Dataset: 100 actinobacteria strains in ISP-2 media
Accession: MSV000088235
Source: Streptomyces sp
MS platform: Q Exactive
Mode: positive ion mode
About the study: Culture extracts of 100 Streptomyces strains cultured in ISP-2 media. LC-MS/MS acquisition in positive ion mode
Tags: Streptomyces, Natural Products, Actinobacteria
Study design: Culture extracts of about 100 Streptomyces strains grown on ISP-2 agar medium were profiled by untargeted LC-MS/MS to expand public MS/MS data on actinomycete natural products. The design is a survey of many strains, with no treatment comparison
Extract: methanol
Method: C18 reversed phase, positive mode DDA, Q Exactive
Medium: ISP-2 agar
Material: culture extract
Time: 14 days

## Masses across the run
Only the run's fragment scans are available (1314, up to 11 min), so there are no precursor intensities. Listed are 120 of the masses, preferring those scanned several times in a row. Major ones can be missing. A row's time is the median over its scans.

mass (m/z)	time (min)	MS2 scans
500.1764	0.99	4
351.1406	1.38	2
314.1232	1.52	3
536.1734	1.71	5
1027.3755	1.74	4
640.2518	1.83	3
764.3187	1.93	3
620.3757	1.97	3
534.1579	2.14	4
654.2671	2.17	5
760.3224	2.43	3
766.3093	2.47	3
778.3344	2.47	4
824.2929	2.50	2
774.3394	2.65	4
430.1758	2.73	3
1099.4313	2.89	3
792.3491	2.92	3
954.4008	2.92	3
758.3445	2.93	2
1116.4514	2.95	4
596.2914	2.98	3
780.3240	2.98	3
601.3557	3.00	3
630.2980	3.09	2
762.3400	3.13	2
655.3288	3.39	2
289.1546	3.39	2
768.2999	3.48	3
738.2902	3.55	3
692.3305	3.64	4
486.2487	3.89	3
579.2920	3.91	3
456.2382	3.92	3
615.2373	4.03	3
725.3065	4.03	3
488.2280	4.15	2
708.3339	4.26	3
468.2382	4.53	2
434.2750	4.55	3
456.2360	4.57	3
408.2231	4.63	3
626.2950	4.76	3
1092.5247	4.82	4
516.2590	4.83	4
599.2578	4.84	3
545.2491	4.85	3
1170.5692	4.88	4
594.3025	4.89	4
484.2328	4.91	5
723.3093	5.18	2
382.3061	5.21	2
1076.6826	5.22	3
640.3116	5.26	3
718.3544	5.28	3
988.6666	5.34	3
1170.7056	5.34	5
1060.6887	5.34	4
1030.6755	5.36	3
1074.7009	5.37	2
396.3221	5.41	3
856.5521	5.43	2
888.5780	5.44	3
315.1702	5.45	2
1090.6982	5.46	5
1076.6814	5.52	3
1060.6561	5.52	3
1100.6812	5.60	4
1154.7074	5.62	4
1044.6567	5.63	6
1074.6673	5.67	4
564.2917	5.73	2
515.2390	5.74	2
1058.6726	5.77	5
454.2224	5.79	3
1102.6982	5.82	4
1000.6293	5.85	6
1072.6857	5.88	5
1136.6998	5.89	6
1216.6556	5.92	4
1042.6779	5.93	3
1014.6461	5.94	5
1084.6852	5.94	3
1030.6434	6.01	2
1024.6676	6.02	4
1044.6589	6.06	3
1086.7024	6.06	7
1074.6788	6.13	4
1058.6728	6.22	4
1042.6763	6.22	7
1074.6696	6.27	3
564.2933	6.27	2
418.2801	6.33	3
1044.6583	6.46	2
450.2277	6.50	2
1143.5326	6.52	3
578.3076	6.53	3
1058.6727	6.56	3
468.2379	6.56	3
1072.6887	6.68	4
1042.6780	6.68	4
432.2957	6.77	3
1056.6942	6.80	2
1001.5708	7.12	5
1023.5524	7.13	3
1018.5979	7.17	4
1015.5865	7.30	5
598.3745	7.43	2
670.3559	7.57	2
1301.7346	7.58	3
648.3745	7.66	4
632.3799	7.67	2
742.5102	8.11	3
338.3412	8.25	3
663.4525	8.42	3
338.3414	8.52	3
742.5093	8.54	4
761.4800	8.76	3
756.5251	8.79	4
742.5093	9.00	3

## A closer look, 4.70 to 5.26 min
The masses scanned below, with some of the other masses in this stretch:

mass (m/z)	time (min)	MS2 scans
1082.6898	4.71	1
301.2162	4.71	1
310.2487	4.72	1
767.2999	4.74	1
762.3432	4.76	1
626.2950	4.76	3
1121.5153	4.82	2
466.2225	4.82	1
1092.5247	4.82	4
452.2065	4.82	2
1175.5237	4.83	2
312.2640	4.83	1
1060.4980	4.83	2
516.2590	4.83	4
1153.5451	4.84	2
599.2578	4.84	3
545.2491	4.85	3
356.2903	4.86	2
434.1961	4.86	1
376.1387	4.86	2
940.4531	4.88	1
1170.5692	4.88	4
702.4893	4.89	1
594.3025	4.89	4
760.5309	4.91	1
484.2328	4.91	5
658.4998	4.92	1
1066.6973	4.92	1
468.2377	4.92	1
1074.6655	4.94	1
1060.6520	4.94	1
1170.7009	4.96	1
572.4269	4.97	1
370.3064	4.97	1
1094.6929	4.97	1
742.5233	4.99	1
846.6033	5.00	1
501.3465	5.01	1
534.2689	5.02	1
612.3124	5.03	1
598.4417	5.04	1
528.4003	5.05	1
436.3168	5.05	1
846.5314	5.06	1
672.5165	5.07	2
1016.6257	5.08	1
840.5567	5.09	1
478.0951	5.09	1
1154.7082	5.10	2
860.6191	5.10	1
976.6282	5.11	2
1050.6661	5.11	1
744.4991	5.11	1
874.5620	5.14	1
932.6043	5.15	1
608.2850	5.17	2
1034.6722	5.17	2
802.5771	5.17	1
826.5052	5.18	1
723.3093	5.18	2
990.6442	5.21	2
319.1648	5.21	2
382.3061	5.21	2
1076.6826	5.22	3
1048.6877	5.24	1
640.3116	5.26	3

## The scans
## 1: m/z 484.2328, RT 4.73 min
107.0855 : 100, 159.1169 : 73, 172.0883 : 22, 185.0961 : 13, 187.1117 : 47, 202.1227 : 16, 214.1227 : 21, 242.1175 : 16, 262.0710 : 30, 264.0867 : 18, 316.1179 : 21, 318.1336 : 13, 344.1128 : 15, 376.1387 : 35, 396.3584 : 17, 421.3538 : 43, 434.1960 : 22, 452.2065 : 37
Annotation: The ion is C27H34NO7+. Confidence 0.98.
Assigned peaks:
  m/z 107.0855 C8H11+
  m/z 159.1169 C12H15+
  m/z 172.0883 C12H12O+•
  m/z 185.0961 C13H13O+
  m/z 187.1117 C13H15O+
  m/z 202.1227 C13H16NO+
  m/z 214.1227 C14H16NO+
  m/z 242.1175 C15H16NO2+
  m/z 262.0710 C13H12NO5+
  m/z 264.0867 C13H14NO5+
  m/z 316.1179 C17H18NO5+
  m/z 318.1336 C17H20NO5+
  m/z 344.1128 C18H18NO6+
  m/z 376.1387 C19H22NO7+
  m/z 434.1960 C26H28NO5+
  m/z 452.2065 C26H30NO6+ (loss of CH4O)

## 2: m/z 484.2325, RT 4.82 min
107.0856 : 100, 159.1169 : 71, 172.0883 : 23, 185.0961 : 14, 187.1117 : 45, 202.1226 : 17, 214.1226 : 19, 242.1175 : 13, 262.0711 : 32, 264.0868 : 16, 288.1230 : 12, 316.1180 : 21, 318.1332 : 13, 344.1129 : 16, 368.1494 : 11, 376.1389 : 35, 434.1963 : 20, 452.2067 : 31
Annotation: The ion is C27H34NO7+. Confidence 0.98.
Assigned peaks:
  m/z 107.0856 C8H11+
  m/z 159.1169 C12H15+
  m/z 172.0883 C12H12O+•
  m/z 185.0961 C13H13O+
  m/z 187.1117 C13H15O+
  m/z 202.1226 C13H16NO+
  m/z 214.1226 C14H16NO+
  m/z 242.1175 C15H16NO2+
  m/z 262.0711 C13H12NO5+
  m/z 264.0868 C13H14NO5+
  m/z 288.1230 C16H18NO4+
  m/z 316.1180 C17H18NO5+
  m/z 318.1332 C17H20NO5+
  m/z 344.1129 C18H18NO6+
  m/z 368.1494 C21H22NO5+
  m/z 376.1389 C19H22NO7+
  m/z 434.1963 C26H28NO5+
  m/z 452.2067 C26H30NO6+ (loss of CH4O)

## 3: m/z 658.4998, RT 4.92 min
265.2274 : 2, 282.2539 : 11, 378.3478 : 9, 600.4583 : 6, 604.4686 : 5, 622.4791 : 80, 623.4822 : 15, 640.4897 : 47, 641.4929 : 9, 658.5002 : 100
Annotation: Precursor loses H2O to 640.4897, 2 H2O to 622.4791.

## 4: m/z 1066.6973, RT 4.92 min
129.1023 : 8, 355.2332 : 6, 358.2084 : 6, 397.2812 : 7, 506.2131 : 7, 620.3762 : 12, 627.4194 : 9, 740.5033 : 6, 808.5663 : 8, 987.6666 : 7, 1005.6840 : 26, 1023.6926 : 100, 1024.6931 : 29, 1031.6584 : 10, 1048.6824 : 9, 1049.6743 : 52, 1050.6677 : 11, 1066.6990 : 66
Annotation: Ion C50H92N13O12+, likely [M+H]+ of C50H91N13O12; structure open. Confidence 0.80.
Assigned peaks:
  m/z 129.1023 C6H13N2O+
  m/z 987.6666 C49H87N12O9+ (loss of CH5NO3)
  m/z 1005.6840 C49H89N12O10+ (loss of CH3NO2)
  m/z 1023.6926 C49H91N12O11+ (loss of HNCO)
  m/z 1031.6584 C50H87N12O11+ (loss of H2O + NH3)
  m/z 1048.6824 C50H90N13O11+ (loss of H2O)
  m/z 1049.6743 C50H89N12O12+ (loss of NH3)
  m/z 1050.6677 C49H88N13O12+ (loss of CH4)
  m/z 1066.6990 C50H92N13O12+ precursor

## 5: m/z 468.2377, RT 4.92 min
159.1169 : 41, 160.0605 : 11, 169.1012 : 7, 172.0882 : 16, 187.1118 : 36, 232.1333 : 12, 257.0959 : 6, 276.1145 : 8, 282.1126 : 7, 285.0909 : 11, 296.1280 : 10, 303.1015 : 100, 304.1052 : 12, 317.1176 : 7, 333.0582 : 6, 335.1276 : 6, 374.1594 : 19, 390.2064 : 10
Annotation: Ion C27H34NO6+, likely [M+H]+ of C27H33NO6; structure open. Confidence 0.79.
Assigned peaks:
  m/z 159.1169 C12H15+
  m/z 160.0605 C6H10NO4+
  m/z 169.1012 C13H13+
  m/z 172.0882 C12H12O+•
  m/z 187.1118 C13H15O+
  m/z 232.1333 C14H18NO2+
  m/z 257.0959 C19H13O+
  m/z 282.1126 C17H16NO3+
  m/z 296.1280 C18H18NO3+
  m/z 335.1276 C21H19O4+
  m/z 374.1594 C20H24NO6+ (loss of C7H10)
  m/z 390.2064 C25H28NO3+ (loss of C2H6O3)

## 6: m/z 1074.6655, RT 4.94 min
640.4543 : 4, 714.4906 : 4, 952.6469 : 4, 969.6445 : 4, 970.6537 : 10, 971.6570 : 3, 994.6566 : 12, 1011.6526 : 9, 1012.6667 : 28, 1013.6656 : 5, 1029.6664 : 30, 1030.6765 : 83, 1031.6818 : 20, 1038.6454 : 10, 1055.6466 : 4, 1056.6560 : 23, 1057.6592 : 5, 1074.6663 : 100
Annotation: Ion formula probably C54H96N3O18+. Confidence 0.61.
Assigned peaks:
  m/z 952.6469 C51H90N3O13+
  m/z 969.6445 C48H93N2O17+
  m/z 970.6537 C51H92N3O14+
  m/z 994.6566 C53H92N3O14+ (loss of CH4O4)
  m/z 1012.6667 C53H94N3O15+ (loss of CH2O3)
  m/z 1029.6664 C53H95N3O16+•
  m/z 1030.6765 C53H96N3O16+ (loss of CO2)
  m/z 1038.6454 C54H92N3O16+ (loss of 2 H2O)
  m/z 1056.6560 C54H94N3O17+ (loss of H2O)
  m/z 1074.6663 C54H96N3O18+ precursor

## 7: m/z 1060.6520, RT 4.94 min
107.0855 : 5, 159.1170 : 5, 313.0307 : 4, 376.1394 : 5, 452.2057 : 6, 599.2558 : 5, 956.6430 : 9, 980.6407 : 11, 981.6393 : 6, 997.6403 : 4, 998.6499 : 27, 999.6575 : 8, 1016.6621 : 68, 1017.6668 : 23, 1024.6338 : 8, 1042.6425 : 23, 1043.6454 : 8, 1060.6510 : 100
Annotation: Precursor loses H2O to 1042.6425, 2 H2O to 1024.6338, CO2 to 1016.6621. Small ions: 159.1170 C12H15+, 107.0855 C8H11+.

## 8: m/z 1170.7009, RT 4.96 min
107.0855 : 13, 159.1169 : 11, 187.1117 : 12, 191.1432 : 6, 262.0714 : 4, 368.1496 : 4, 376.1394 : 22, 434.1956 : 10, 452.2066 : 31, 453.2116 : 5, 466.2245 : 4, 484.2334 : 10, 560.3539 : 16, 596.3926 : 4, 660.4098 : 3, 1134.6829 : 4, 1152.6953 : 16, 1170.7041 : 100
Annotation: Precursor loses 2 H2O to 1134.6829. Small ions: 159.1169 C12H15+, 107.0855 C8H11+.

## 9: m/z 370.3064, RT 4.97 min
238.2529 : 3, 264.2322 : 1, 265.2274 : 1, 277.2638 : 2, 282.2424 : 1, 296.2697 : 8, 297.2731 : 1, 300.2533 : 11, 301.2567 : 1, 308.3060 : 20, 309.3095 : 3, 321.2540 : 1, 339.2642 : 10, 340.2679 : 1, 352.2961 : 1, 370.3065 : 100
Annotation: Ion C20H40N3O3+, likely [M+H]+ of C20H39N3O3; structure open. Confidence 0.95.
Assigned peaks:
  m/z 238.2529 C16H32N+
  m/z 265.2274 C16H29N2O+
  m/z 277.2638 C18H33N2+ (loss of C2H7NO3)
  m/z 282.2424 C17H32NO2+ (loss of C3H8N2O)
  m/z 296.2697 C17H34N3O+ (loss of C3H6O2)
  m/z 300.2533 C17H34NO3+ (loss of C3H6N2)
  m/z 308.3060 C19H38N3+ (loss of CH2O3)
  m/z 339.2642 C19H35N2O3+ (loss of CH5N)
  m/z 370.3065 C20H40N3O3+ precursor

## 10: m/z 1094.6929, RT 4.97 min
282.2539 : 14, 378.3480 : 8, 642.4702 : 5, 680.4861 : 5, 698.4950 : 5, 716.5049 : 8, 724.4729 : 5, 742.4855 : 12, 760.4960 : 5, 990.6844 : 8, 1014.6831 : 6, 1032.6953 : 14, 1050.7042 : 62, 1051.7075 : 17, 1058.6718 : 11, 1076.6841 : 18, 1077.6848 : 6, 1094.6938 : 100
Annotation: Precursor loses H2O to 1076.6841, 2 H2O to 1058.6718, CO2 to 1050.7042.

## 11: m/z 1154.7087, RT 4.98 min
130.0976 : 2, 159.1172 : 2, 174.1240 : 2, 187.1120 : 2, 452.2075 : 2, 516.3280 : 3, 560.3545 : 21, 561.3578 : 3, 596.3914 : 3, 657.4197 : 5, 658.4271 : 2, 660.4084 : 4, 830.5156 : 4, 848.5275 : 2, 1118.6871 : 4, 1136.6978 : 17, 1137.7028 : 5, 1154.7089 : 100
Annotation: Ion C63H100N3O16+, likely [M+H]+ of C63H99N3O16; structure open. Confidence 0.72.
Assigned peaks:
  m/z 130.0976 C5H12N3O+
  m/z 159.1172 C12H15+
  m/z 174.1240 C7H16N3O2+
  m/z 187.1120 C13H15O+
  m/z 658.4271 C33H60N3O10+
  m/z 1118.6871 C63H96N3O14+ (loss of 2 H2O)
  m/z 1136.6978 C63H98N3O15+ (loss of H2O)
  m/z 1154.7089 C63H100N3O16+ precursor

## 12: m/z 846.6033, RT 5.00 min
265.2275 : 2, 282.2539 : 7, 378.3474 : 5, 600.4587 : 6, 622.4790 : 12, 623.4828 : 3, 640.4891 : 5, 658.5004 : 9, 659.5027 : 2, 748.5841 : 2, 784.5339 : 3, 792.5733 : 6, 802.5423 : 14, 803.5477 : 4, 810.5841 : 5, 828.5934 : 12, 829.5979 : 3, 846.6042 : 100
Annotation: Precursor loses H2O to 828.5934, 2 H2O to 810.5841, 3 H2O to 792.5733.

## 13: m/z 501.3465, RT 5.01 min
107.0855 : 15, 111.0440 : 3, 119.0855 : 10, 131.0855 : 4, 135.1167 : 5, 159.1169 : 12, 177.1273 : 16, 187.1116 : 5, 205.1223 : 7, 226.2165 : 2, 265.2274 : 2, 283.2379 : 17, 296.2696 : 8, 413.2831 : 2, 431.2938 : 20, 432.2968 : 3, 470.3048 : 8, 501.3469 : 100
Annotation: Precursor loses CH5N to 470.3048. Small ions: 159.1169 C12H15+, 135.1167 C10H15+, 131.0855 C10H11+, 119.0855 C9H11+, 107.0855 C8H11+. Candidate ion formulas, none certain: C33H45N2O2+, score 0.20.

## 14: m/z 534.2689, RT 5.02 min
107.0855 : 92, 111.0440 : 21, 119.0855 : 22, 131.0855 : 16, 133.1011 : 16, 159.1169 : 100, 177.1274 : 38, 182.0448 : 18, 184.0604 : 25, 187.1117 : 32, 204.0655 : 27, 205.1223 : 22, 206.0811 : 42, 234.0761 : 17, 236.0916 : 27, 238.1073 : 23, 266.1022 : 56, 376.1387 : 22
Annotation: Ion C28H40NO9+, likely [M+H]+ of C28H39NO9; structure open. Confidence 0.83.
Assigned peaks:
  m/z 107.0855 C8H11+
  m/z 111.0440 C6H7O2+
  m/z 119.0855 C9H11+
  m/z 131.0855 C10H11+
  m/z 133.1011 C10H13+
  m/z 159.1169 C12H15+
  m/z 177.1274 C12H17O+
  m/z 182.0448 C8H8NO4+
  m/z 184.0604 C8H10NO4+
  m/z 187.1117 C13H15O+
  m/z 204.0655 C11H10NO3+
  m/z 205.1223 C13H17O2+
  m/z 206.0811 C11H12NO3+
  m/z 234.0761 C12H12NO4+
  m/z 236.0916 C12H14NO4+
  m/z 238.1073 C12H16NO4+
  m/z 266.1022 C13H16NO5+
  m/z 376.1387 C19H22NO7+

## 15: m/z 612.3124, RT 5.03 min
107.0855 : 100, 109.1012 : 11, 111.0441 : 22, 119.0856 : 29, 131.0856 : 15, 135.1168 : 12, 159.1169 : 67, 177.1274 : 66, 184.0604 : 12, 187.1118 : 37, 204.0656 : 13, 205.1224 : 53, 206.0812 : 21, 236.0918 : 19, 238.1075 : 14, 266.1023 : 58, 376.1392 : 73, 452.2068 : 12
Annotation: Ion formula probably C29H46N3O11+. Another ion of the same compound would help confirm this. Confidence 0.76.
Assigned peaks:
  m/z 107.0855 C8H11+
  m/z 109.1012 C8H13+
  m/z 111.0441 C6H7O2+
  m/z 119.0856 C9H11+
  m/z 131.0856 C10H11+
  m/z 135.1168 C10H15+
  m/z 159.1169 C12H15+
  m/z 177.1274 C12H17O+
  m/z 184.0604 C8H10NO4+
  m/z 187.1118 C13H15O+
  m/z 204.0656 C11H10NO3+
  m/z 205.1224 C13H17O2+
  m/z 206.0812 C11H12NO3+
  m/z 236.0918 C12H14NO4+
  m/z 238.1075 C12H16NO4+
  m/z 266.1023 C13H16NO5+
  m/z 376.1392 C19H22NO7+
  m/z 452.2068 C26H30NO6+

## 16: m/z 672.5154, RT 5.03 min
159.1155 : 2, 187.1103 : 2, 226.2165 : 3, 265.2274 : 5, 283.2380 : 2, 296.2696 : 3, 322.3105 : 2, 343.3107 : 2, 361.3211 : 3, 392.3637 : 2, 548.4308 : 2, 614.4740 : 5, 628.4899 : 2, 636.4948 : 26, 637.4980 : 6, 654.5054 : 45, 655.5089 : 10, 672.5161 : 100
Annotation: Precursor loses H2O to 654.5054, 2 H2O to 636.4948.

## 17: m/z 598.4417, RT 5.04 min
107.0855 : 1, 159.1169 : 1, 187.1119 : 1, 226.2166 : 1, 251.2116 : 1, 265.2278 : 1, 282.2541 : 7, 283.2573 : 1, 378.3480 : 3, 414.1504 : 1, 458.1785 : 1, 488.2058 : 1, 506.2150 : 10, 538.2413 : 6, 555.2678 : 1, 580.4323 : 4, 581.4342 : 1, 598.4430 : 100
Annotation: Precursor loses H2O to 580.4323. Small ions: 159.1169 C12H15+, 107.0855 C8H11+.

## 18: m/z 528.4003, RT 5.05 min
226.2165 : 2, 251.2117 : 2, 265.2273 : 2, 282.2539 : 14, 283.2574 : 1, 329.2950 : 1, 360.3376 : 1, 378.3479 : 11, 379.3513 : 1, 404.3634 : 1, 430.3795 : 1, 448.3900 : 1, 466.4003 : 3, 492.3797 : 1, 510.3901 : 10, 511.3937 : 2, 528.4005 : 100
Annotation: Ion C28H54N3O6+, likely [M+H]+ of C28H53N3O6; structure open. Confidence 0.75.
Assigned peaks:
  m/z 226.2165 C14H28NO+
  m/z 251.2117 C15H27N2O+
  m/z 265.2273 C16H29N2O+
  m/z 282.2539 C16H32N3O+
  m/z 360.3376 C23H42N3+
  m/z 378.3479 C23H44N3O+
  m/z 404.3634 C25H46N3O+
  m/z 430.3795 C27H48N3O+
  m/z 466.4003 C27H52N3O3+ (loss of CH2O3)
  m/z 492.3797 C28H50N3O4+ (loss of 2 H2O)
  m/z 510.3901 C28H52N3O5+ (loss of H2O)
  m/z 528.4005 C28H54N3O6+ precursor

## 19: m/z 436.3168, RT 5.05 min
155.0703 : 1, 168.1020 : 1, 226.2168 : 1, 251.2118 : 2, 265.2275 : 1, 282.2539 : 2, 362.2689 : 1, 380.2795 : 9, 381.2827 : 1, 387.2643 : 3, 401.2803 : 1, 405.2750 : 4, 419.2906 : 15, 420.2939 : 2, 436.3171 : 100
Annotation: Ion C24H42N3O4+, likely [M+H]+ of C24H41N3O4; structure open. Confidence 0.93.
Assigned peaks:
  m/z 155.0703 C8H11O3+
  m/z 168.1020 C9H14NO2+
  m/z 251.2118 C15H27N2O+
  m/z 265.2275 C16H29N2O+
  m/z 282.2539 C16H32N3O+
  m/z 362.2689 C22H36NO3+ (loss of C2H6N2O)
  m/z 380.2795 C22H38NO4+ (loss of C2H4N2)
  m/z 387.2643 C23H35N2O3+
  m/z 405.2750 C23H37N2O4+ (loss of CH5N)
  m/z 419.2906 C24H39N2O4+ (loss of NH3)
  m/z 436.3171 C24H42N3O4+ precursor

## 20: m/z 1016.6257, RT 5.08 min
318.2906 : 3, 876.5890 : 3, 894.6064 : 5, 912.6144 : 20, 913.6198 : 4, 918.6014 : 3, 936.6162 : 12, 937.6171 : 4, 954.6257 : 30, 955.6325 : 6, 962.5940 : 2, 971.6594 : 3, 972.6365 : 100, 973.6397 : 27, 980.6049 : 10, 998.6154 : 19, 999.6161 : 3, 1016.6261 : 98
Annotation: Ion C51H90N3O17+, likely [M+H]+ of C51H89N3O17; structure open. Confidence 0.80. Class: Macrolides and analogues.
Assigned peaks:
  m/z 912.6144 C48H86N3O13+
  m/z 936.6162 C50H86N3O13+ (loss of CH4O4)
  m/z 954.6257 C50H88N3O14+ (loss of CH2O3)
  m/z 972.6365 C50H90N3O15+ (loss of CO2)
  m/z 980.6049 C51H86N3O15+ (loss of 2 H2O)
  m/z 998.6154 C51H88N3O16+ (loss of H2O)
  m/z 1016.6261 C51H90N3O17+ precursor

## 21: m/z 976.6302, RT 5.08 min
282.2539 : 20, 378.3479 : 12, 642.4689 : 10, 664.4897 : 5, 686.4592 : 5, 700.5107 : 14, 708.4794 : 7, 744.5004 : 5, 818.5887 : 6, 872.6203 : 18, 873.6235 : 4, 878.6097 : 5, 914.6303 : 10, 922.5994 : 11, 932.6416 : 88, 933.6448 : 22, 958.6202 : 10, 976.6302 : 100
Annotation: Precursor loses H2O to 958.6202, CO2 to 932.6416, 3 H2O to 922.5994.

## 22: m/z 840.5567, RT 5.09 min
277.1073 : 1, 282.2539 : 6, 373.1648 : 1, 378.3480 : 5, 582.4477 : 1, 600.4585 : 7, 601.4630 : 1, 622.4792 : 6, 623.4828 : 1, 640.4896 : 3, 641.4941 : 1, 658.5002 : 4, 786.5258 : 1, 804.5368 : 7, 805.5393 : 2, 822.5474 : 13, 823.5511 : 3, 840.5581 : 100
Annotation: Precursor loses H2O to 822.5474, 2 H2O to 804.5368.

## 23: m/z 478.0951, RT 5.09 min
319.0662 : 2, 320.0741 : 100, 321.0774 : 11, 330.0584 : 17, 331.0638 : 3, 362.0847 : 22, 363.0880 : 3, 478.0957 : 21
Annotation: Candidate ion formulas, none certain: C25H20NO7S+, score 0.73. The first would be C25H19NO7S as [M+H]+. If C25H20NO7S+: peaks explained: 362.0847 C21H16NO3S+, 330.0584 C20H12NO2S+, 320.0741 C19H14NO2S+.

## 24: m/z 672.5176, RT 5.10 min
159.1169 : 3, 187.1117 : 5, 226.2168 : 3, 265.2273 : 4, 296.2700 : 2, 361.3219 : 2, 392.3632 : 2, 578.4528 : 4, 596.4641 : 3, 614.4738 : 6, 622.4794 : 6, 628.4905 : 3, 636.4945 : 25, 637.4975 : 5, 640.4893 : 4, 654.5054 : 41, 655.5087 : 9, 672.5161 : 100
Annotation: Precursor loses H2O to 654.5054, 2 H2O to 636.4945. Small ions: 159.1169 C12H15+.

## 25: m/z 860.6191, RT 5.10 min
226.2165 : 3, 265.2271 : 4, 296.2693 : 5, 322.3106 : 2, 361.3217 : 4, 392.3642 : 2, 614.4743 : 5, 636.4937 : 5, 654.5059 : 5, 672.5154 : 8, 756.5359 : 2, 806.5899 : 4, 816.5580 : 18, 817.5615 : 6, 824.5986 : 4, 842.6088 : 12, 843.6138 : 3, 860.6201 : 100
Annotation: Precursor loses H2O to 842.6088, 2 H2O to 824.5986, 3 H2O to 806.5899.

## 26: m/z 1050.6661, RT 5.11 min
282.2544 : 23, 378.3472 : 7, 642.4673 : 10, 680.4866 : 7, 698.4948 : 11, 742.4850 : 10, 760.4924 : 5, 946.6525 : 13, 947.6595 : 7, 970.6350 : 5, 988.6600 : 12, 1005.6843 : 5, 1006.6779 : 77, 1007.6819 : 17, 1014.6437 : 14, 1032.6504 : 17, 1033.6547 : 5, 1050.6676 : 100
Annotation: Precursor loses 2 H2O to 1014.6437, CO2 to 1006.6779.

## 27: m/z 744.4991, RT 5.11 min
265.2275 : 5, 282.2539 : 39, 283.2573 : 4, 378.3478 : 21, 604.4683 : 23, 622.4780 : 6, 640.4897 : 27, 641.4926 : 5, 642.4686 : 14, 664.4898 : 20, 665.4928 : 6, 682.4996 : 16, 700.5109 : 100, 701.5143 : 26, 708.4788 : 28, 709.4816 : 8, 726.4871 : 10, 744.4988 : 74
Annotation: Precursor loses 2 H2O to 708.4788, CO2 to 700.5109.

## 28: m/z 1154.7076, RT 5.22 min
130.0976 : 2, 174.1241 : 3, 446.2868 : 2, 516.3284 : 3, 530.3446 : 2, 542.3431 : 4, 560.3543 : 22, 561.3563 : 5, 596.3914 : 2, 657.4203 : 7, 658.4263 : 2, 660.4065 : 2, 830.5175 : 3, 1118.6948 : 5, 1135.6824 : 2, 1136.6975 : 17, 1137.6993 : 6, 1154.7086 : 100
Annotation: Ion C63H100N3O16+, likely [M+H]+ of C63H99N3O16; structure open. Confidence 0.73.
Assigned peaks:
  m/z 130.0976 C5H12N3O+
  m/z 174.1241 C7H16N3O2+
  m/z 446.2868 C21H40N3O7+
  m/z 660.4065 C32H58N3O11+
  m/z 1118.6948 C63H96N3O14+ (loss of 2 H2O)
  m/z 1136.6975 C63H98N3O15+ (loss of H2O)
  m/z 1154.7086 C63H100N3O16+ precursor

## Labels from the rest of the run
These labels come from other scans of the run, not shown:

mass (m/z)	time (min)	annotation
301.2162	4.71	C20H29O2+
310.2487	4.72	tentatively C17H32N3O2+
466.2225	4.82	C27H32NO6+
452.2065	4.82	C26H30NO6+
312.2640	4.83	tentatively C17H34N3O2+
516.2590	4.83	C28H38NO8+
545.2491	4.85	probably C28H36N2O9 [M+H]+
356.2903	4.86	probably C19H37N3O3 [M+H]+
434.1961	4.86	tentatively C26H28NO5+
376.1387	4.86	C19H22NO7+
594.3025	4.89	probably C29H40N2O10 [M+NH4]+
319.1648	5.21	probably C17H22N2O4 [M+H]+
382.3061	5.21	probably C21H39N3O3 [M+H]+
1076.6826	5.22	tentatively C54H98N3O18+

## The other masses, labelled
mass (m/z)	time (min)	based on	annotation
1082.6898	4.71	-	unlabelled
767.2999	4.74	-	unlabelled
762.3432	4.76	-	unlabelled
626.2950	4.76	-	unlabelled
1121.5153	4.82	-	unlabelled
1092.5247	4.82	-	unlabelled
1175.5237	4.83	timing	probably [2M+Na]+ of the molecule that gives 594.3025 (C29H40N2O10)
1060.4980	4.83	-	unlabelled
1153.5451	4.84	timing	probably [2M+H]+ of the molecule that gives 594.3025 (C29H40N2O10)
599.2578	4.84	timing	probably [M+Na]+ of the molecule that gives 594.3025 (C29H40N2O10)
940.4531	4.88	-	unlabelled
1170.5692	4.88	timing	probably [2M+NH4]+ of the molecule that gives 594.3025 (C29H40N2O10)
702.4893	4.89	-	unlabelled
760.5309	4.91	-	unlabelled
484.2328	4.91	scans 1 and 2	C27H34NO7+
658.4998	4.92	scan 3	unlabelled
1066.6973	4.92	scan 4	probably C50H91N13O12 [M+H]+
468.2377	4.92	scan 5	probably C27H33NO6 [M+H]+
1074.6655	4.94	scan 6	tentatively C54H96N3O18+
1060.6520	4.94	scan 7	unlabelled
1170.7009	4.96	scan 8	unlabelled
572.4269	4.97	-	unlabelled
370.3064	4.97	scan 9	probably C20H39N3O3 [M+H]+
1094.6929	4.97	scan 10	unlabelled
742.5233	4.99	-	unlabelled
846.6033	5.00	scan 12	unlabelled
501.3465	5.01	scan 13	unlabelled
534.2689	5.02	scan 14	probably C28H39NO9 [M+H]+
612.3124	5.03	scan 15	tentatively C29H46N3O11+
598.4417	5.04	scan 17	unlabelled
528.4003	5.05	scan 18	probably C28H53N3O6 [M+H]+
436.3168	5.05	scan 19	probably C24H41N3O4 [M+H]+
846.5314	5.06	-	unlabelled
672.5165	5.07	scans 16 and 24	unlabelled
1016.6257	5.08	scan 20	probably C51H89N3O17 [M+H]+
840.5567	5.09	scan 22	unlabelled
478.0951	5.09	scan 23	unlabelled
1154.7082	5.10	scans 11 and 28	probably C63H99N3O16 [M+H]+
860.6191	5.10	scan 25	unlabelled
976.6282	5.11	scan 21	unlabelled
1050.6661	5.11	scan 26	unlabelled
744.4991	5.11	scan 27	unlabelled
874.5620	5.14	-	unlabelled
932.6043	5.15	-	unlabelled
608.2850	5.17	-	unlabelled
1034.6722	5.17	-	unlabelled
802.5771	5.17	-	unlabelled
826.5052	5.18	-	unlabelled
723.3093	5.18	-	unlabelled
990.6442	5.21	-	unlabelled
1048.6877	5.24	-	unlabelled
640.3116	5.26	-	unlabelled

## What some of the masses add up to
- At 4.89 min, 5 masses probably come from one molecule, C29H40N2O10: 594.3025 [M+NH4]+, 599.2578 [M+Na]+, 1153.5451 [2M+H]+, 1175.5237 [2M+Na]+ and 1170.5692 [2M+NH4]+.